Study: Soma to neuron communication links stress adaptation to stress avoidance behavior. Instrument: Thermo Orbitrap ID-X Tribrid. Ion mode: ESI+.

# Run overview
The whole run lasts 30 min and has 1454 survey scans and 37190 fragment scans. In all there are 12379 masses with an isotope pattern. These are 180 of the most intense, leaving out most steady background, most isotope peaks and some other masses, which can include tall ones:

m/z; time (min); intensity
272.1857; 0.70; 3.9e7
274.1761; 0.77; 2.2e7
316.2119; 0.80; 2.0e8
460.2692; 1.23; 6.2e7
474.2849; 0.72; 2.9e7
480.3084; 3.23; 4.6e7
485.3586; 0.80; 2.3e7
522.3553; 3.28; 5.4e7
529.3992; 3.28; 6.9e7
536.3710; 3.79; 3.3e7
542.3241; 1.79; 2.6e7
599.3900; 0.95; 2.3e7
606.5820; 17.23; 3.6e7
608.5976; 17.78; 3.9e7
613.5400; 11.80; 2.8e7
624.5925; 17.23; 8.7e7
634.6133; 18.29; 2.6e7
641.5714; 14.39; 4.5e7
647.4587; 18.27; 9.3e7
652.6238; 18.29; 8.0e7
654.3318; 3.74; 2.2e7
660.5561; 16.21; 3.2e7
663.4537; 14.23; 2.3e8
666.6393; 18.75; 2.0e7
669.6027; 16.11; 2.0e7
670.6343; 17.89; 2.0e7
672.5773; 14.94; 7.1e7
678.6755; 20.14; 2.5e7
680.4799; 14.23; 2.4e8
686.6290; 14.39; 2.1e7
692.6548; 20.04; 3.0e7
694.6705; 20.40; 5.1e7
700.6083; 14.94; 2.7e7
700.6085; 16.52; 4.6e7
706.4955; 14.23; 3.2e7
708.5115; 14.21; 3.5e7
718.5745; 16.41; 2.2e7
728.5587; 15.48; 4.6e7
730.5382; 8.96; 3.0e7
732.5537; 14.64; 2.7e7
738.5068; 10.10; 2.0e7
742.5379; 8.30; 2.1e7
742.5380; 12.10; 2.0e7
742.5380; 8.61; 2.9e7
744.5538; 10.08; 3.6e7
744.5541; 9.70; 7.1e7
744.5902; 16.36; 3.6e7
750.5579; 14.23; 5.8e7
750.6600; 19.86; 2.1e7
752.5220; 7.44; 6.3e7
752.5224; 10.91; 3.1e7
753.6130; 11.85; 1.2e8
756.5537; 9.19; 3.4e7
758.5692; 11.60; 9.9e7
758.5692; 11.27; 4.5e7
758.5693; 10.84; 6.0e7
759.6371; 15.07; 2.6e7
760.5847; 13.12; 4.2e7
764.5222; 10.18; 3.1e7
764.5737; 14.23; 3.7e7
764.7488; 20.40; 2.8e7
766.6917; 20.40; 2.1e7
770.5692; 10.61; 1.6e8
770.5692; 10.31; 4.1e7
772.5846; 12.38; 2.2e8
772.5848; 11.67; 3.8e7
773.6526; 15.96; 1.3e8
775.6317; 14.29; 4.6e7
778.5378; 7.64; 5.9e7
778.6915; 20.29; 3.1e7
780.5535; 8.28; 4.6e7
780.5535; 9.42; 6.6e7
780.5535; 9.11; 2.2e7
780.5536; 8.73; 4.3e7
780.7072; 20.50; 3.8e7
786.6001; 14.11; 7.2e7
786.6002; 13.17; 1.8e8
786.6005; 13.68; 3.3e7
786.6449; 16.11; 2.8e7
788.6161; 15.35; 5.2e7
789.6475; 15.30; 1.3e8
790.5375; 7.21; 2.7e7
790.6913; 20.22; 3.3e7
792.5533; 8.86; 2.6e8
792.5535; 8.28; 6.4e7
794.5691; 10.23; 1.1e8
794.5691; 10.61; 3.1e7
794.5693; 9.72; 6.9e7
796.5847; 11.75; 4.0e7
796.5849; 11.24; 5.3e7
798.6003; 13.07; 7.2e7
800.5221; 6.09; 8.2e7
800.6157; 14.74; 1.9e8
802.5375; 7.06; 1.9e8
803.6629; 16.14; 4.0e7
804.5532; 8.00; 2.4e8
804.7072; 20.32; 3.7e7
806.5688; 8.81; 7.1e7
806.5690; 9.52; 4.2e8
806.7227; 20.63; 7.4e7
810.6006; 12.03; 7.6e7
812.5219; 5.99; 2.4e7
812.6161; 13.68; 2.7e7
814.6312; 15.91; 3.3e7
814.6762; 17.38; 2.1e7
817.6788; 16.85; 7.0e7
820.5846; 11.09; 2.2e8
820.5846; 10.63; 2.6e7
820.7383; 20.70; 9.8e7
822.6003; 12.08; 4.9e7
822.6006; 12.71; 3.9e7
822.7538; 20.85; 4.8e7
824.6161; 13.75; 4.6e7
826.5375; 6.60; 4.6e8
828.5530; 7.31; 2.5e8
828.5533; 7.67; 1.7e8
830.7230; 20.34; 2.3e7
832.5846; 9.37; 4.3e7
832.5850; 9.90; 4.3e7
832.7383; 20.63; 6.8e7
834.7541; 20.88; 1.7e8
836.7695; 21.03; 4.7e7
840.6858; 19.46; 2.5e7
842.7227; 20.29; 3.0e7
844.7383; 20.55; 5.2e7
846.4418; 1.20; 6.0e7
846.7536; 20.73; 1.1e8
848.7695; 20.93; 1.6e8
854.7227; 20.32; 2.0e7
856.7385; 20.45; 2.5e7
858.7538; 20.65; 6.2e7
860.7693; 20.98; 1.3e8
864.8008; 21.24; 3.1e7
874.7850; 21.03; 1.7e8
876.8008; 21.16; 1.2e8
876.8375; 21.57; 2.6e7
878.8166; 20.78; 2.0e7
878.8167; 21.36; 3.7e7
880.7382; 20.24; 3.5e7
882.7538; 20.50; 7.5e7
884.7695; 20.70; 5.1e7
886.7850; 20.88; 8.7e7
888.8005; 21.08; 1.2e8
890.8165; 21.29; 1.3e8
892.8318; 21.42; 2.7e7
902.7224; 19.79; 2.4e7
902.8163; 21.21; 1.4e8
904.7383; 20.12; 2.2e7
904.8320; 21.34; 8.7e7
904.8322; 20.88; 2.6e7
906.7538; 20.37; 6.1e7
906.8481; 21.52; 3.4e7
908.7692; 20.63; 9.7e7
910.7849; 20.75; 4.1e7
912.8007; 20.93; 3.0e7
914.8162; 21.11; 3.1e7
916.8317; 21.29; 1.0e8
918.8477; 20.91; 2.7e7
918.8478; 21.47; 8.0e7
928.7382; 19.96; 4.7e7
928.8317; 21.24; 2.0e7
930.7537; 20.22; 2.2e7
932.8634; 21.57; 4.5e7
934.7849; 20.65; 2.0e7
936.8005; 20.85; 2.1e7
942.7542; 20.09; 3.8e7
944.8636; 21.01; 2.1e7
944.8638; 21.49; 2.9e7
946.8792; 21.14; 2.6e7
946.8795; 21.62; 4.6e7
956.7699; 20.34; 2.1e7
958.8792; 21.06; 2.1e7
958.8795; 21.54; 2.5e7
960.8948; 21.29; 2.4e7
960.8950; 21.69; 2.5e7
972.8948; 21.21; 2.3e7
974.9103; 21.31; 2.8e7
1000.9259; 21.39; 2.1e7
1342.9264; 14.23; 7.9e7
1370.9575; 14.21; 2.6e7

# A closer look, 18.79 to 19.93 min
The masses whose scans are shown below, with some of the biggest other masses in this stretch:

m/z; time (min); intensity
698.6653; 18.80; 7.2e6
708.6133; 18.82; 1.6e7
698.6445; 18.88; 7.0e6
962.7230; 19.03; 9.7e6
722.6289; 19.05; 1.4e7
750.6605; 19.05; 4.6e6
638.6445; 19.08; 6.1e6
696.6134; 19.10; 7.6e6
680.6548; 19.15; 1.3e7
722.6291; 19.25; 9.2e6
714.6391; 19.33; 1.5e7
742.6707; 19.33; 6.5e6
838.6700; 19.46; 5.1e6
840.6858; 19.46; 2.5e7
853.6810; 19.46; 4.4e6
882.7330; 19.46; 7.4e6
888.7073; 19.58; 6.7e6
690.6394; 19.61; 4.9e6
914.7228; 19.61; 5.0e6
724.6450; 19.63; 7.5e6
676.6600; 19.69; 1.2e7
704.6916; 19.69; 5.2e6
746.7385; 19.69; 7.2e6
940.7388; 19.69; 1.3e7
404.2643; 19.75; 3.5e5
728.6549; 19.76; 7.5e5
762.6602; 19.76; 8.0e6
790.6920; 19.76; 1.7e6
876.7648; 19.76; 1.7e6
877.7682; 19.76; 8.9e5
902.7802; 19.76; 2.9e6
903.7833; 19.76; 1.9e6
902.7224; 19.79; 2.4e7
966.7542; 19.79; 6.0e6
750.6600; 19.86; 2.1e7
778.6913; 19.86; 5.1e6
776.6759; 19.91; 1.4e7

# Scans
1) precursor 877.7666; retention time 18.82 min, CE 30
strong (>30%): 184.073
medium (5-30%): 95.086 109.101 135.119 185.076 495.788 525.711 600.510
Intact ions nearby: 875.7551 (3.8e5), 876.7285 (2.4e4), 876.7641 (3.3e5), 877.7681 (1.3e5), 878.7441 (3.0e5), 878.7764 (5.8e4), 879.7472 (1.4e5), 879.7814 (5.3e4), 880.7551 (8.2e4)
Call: By mass alone: 109.101 C8H13+, 95.086 C7H11+.

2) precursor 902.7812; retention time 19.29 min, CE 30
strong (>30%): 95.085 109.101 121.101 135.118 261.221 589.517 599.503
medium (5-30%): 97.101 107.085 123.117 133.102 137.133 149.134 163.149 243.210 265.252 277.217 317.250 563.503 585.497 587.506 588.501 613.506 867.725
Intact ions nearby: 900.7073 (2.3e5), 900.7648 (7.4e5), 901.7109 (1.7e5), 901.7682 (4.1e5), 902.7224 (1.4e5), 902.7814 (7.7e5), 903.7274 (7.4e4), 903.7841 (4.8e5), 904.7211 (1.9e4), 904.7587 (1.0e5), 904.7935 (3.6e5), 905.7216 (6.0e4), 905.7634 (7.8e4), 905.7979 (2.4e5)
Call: Likely formula C56H100O7 ([M+NH4]+, ion C56H104NO7+). Likely class: Glycerolipids.
Annotated peaks:
- 95.085 = C7H11+
- 97.101 = C7H13+
- 107.085 = C8H11+
- 109.101 = C8H13+
- 121.101 = C9H13+
- 123.117 = C9H15+
- 133.102 = C10H13+
- 163.149 = C12H19+
- 243.210 = C18H27+
- 261.221 = C18H29O+
- 265.252 = C18H33O+
- 563.503 = C36H67O4+
- 589.517 = C38H69O4+
- 599.503 = C39H67O4+
- 613.506 = C39H67NO4+•

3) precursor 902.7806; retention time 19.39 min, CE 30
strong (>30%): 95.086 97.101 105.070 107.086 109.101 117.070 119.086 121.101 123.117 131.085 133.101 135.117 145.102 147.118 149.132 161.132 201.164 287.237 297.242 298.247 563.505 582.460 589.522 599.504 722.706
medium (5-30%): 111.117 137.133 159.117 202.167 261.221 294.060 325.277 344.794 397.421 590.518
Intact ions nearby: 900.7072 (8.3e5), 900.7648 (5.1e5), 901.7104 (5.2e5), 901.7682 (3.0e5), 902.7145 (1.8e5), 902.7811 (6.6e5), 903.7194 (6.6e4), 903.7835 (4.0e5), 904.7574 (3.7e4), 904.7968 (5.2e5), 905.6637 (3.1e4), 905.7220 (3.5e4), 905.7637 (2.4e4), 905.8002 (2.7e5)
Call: Likely formula C56H100O7 ([M+NH4]+, ion C56H104NO7+). Likely class: Glycerolipids. A better scan would help confirm this.
Annotated peaks:
- 95.086 = C7H11+
- 97.101 = C7H13+
- 105.070 = C8H9+
- 107.086 = C8H11+
- 109.101 = C8H13+
- 111.117 = C8H15+
- 117.070 = C9H9+
- 119.086 = C9H11+
- 121.101 = C9H13+
- 123.117 = C9H15+
- 131.085 = C10H11+
- 133.101 = C10H13+
- 135.117 = C10H15+
- 137.133 = C10H17+
- 145.102 = C11H13+
- 149.132 = C11H17+
- 159.117 = C12H15+
- 161.132 = C12H17+
- 201.164 = C15H21+
- 261.221 = C18H29O+
- 287.237 = C20H31O+
- 297.242 = C18H33O3+
- 599.504 = C39H67O4+

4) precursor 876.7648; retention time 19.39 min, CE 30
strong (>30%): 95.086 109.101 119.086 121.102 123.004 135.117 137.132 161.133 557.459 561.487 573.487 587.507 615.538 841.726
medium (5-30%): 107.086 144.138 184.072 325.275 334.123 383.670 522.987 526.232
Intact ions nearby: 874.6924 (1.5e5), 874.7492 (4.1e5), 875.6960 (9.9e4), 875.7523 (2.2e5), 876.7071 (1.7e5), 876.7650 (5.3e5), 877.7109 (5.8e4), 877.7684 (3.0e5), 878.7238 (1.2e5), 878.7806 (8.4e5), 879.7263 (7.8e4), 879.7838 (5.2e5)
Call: Composition C54H102NO7+; not identified further. Likely class: Glycerolipids. A better scan would help confirm this.
Annotated peaks:
- 95.086 = C7H11+
- 107.086 = C8H11+
- 109.101 = C8H13+
- 119.086 = C9H11+
- 121.102 = C9H13+
- 135.117 = C10H15+
- 137.132 = C10H17+
- 161.133 = C12H17+
- 325.275 = C23H35N+•
- 561.487 = C36H65O4+
- 573.487 = C37H65O4+
- 841.726 = C54H97O6+ (loss of H2O + NH3)

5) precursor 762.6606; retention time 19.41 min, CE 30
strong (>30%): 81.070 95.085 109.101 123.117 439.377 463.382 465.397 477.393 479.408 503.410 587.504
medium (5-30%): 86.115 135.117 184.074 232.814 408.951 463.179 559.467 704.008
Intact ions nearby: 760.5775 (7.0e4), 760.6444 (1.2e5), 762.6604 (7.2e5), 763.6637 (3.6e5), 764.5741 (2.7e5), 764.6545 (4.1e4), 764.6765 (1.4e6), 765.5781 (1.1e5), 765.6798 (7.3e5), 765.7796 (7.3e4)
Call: Lipid: TG 44:3 (C47H84O6, [M+NH4]+).
Annotated peaks:
- 81.070 = C6H9+
- 95.085 = C7H11+
- 109.101 = C8H13+
- 123.117 = C9H15+
- 135.117 = C10H15+
- 439.377 = C27H51O4+
- 477.393 = C30H53O4+
- 479.408 = C30H55O4+
- 503.410 = C32H55O4+
- 587.504 = C38H67O4+

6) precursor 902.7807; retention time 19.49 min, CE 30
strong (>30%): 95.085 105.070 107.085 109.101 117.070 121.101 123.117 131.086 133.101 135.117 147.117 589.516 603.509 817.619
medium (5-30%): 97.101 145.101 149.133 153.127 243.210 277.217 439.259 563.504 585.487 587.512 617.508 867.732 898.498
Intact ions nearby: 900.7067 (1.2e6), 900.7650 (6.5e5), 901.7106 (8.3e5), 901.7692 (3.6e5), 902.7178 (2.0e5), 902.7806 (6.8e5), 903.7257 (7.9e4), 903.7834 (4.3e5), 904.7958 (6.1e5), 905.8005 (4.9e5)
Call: Ion formula probably C56H104NO7+. Likely class: Glycerolipids. A better scan would help confirm this.
Annotated peaks:
- 95.085 = C7H11+
- 97.101 = C7H13+
- 105.070 = C8H9+
- 107.085 = C8H11+
- 109.101 = C8H13+
- 117.070 = C9H9+
- 121.101 = C9H13+
- 123.117 = C9H15+
- 131.086 = C10H11+
- 133.101 = C10H13+
- 135.117 = C10H15+
- 145.101 = C11H13+
- 147.117 = C11H15+
- 149.133 = C11H17+
- 153.127 = C10H17O+
- 243.210 = C18H27+
- 585.487 = C38H65O4+
- 589.516 = C38H69O4+

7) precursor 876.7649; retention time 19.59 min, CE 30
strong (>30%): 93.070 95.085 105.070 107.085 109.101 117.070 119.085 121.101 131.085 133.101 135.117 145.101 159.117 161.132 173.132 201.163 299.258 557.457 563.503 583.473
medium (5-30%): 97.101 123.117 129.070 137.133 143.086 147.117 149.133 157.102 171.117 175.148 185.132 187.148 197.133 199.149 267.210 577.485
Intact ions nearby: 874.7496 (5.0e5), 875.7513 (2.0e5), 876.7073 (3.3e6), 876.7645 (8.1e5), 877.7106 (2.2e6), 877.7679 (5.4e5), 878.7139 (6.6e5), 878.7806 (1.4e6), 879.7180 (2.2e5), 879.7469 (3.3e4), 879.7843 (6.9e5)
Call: Composition C54H102NO7+; not identified further. Likely class: Glycerolipids. A better scan would help confirm this. The spectrum may be mixed.
Annotated peaks:
- 93.070 = C7H9+
- 95.085 = C7H11+
- 97.101 = C7H13+
- 105.070 = C8H9+
- 107.085 = C8H11+
- 109.101 = C8H13+
- 117.070 = C9H9+
- 119.085 = C9H11+
- 121.101 = C9H13+
- 123.117 = C9H15+
- 129.070 = C10H9+
- 131.085 = C10H11+
- 133.101 = C10H13+
- 135.117 = C10H15+
- 137.133 = C10H17+
- 143.086 = C11H11+
- 145.101 = C11H13+
- 147.117 = C11H15+
- 149.133 = C11H17+
- 157.102 = C12H13+
- 159.117 = C12H15+
- 161.132 = C12H17+
- 171.117 = C13H15+
- 173.132 = C13H17+
- 175.148 = C13H19+
- 185.132 = C14H17+
- 187.148 = C14H19+
- 197.133 = C15H17+
- 201.163 = C15H21+
- 267.210 = C20H27+
- 299.258 = C18H35O3+
- 563.503 = C36H67O4+

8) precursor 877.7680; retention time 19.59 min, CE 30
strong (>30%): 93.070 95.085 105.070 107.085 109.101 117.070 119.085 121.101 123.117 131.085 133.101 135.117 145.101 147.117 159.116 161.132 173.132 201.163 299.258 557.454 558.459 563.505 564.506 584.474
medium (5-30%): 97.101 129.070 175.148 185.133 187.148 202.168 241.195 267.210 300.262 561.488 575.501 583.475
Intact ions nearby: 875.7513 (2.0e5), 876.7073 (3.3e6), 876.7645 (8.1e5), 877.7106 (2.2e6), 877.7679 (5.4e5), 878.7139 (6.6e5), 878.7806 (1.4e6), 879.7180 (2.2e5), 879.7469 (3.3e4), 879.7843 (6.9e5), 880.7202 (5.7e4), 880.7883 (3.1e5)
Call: Ion formula probably C54H102NO7+. The spectrum may be mixed.

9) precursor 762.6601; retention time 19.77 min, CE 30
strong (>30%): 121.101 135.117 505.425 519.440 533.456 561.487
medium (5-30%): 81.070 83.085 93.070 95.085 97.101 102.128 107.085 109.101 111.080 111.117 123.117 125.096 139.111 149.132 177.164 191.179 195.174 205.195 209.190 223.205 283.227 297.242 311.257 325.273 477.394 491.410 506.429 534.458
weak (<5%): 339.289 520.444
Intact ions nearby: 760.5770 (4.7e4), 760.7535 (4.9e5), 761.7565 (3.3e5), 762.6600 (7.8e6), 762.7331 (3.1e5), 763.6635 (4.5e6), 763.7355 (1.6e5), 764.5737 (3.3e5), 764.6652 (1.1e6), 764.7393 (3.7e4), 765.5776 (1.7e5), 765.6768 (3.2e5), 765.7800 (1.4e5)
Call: triacylglycerol; TG 44:3; C47H84O6; [M+NH4]+.
Annotated peaks:
- 81.070 = C6H9+
- 83.085 = C6H11+
- 93.070 = C7H9+
- 95.085 = C7H11+
- 97.101 = C7H13+
- 102.128 = C6H16N+
- 107.085 = C8H11+
- 109.101 = C8H13+
- 111.080 = C7H11O+
- 111.117 = C8H15+
- 121.101 = C9H13+
- 123.117 = C9H15+
- 125.096 = C8H13O+
- 135.117 = C10H15+
- 139.111 = C9H15O+
- 149.132 = C11H17+
- 177.164 = C13H21+
- 191.179 = C14H23+
- 195.174 = C13H23O+
- 205.195 = C15H25+
- 209.190 = C14H25O+
- 223.205 = C15H27O+
- 283.227 = C17H31O3+
- 297.242 = C18H33O3+
- 311.257 = C19H35O3+
- 325.273 = C20H37O3+
- 339.289 = C21H39O3+
- 477.394 = C30H53O4+
- 491.410 = C31H55O4+
- 505.425 = C32H57O4+
- 519.440 = C33H59O4+
- 533.456 = C34H61O4+
- 561.487 = C36H65O4+

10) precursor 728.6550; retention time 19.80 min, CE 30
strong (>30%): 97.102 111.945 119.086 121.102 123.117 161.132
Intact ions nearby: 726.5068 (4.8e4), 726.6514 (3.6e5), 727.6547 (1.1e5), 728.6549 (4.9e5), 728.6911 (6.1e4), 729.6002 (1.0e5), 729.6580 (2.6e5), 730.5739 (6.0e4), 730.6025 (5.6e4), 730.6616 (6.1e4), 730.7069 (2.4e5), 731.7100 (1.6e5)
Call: Ion formula probably C47H86NO4+. A better scan would help confirm this.
Annotated peaks:
- 97.102 = C7H13+
- 119.086 = C9H11+
- 121.102 = C9H13+
- 123.117 = C9H15+
- 161.132 = C12H17+

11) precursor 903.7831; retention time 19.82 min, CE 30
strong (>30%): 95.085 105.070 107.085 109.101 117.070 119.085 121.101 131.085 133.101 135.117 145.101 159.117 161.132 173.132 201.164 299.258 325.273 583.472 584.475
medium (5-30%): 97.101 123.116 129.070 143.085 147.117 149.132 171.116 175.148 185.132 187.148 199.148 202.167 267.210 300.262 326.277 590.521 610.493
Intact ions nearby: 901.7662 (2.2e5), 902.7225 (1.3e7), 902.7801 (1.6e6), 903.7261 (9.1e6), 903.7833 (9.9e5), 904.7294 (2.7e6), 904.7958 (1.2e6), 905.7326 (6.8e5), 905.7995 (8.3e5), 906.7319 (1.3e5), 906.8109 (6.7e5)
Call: Composition C56H104NO7+; not identified further. Likely class: Glycerolipids. The selected precursor is its M+1 isotope peak. The spectrum may be mixed.

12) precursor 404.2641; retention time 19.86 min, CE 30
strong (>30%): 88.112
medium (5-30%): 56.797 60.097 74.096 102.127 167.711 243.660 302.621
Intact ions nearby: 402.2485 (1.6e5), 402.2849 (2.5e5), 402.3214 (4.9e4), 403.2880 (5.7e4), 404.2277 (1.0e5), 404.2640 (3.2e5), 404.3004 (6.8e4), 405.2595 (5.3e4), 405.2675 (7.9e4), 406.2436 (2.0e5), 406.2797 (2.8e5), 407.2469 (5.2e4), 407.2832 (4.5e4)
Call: Ion formula probably C20H38NO7+. A better scan would help confirm this.
Annotated peaks:
- 74.096 = C4H12N+
- 88.112 = C5H14N+
- 102.127 = C6H16N+

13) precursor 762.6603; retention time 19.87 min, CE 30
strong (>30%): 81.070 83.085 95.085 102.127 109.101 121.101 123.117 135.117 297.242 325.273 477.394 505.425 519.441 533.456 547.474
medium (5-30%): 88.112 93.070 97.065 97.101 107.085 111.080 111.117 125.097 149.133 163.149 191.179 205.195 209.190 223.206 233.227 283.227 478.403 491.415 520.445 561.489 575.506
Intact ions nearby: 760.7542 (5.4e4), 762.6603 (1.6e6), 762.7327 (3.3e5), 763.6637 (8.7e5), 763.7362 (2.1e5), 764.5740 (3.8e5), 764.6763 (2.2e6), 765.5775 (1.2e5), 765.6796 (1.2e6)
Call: Composition C47H88NO6+; not identified further. Likely class: Glycerolipids.
Annotated peaks:
- 81.070 = C6H9+
- 83.085 = C6H11+
- 93.070 = C7H9+
- 95.085 = C7H11+
- 97.065 = C6H9O+
- 97.101 = C7H13+
- 107.085 = C8H11+
- 109.101 = C8H13+
- 111.080 = C7H11O+
- 111.117 = C8H15+
- 121.101 = C9H13+
- 123.117 = C9H15+
- 125.097 = C8H13O+
- 135.117 = C10H15+
- 149.133 = C11H17+
- 163.149 = C12H19+
- 191.179 = C14H23+
- 205.195 = C15H25+
- 209.190 = C14H25O+
- 223.206 = C15H27O+
- 283.227 = C17H31O3+
- 297.242 = C18H33O3+
- 325.273 = C20H37O3+
- 477.394 = C30H53O4+
- 505.425 = C32H57O4+
- 519.441 = C33H59O4+
- 533.456 = C34H61O4+

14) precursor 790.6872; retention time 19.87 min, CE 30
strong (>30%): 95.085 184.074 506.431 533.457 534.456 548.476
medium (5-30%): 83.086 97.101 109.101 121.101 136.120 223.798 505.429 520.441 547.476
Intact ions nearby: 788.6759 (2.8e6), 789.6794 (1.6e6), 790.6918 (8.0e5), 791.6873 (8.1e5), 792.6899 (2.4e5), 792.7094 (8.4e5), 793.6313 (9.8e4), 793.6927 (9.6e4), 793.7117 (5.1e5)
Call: By mass alone: 121.101 C9H13+, 109.101 C8H13+, 97.101 C7H13+, 95.085 C7H11+, 83.086 C6H11+.

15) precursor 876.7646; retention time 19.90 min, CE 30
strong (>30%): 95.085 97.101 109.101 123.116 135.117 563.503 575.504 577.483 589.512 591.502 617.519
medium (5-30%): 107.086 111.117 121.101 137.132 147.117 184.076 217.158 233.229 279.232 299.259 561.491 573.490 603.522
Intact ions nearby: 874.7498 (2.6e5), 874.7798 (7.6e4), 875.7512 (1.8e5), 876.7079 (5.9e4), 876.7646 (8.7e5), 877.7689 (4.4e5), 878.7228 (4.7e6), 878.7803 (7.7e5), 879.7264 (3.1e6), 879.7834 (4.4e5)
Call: Composition C54H102NO7+; not identified further. Likely class: Glycerolipids.
Annotated peaks:
- 95.085 = C7H11+
- 97.101 = C7H13+
- 107.086 = C8H11+
- 109.101 = C8H13+
- 111.117 = C8H15+
- 121.101 = C9H13+
- 123.116 = C9H15+
- 135.117 = C10H15+
- 137.132 = C10H17+
- 147.117 = C11H15+
- 184.076 = C12H10NO+
- 217.158 = C15H21O+
- 279.232 = C18H31O2+
- 299.259 = C21H33N+•
- 563.503 = C36H67O4+
- 575.504 = C37H67O4+
- 577.483 = C36H65O5+
- 603.522 = C38H69NO4+•

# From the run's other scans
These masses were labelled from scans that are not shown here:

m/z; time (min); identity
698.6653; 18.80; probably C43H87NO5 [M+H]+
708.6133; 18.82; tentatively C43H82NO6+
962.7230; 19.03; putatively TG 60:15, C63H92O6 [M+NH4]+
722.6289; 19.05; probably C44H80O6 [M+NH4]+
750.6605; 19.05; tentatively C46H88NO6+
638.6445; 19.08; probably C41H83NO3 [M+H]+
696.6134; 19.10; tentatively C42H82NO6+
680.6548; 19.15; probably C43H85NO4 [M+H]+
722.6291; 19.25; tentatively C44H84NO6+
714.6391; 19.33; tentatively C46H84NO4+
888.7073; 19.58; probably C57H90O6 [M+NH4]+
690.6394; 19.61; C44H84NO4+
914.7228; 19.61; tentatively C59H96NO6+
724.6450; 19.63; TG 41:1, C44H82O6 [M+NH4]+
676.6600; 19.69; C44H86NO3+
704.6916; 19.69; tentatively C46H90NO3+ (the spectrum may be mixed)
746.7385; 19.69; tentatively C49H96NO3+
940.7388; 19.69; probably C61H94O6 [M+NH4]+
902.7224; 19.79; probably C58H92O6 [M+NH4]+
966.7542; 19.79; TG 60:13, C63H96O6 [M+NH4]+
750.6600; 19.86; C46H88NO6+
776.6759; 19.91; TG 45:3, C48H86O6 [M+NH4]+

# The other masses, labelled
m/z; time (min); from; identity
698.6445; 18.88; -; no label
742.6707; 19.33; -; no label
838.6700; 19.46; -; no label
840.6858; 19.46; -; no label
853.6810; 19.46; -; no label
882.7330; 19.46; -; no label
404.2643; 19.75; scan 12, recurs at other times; tentatively C20H38NO7+ (perhaps background, or a peak's tail)
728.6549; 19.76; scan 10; tentatively C47H86NO4+
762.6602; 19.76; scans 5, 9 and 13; TG 44:3, C47H84O6 [M+NH4]+
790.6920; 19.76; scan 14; no label
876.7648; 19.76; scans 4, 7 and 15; probably C54H102NO7+
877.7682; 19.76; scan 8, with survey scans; probably an isotope peak of 876.7648
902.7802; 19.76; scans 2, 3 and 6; probably C56H100O7 [M+NH4]+
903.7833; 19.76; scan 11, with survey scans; probably an isotope peak of 902.7802
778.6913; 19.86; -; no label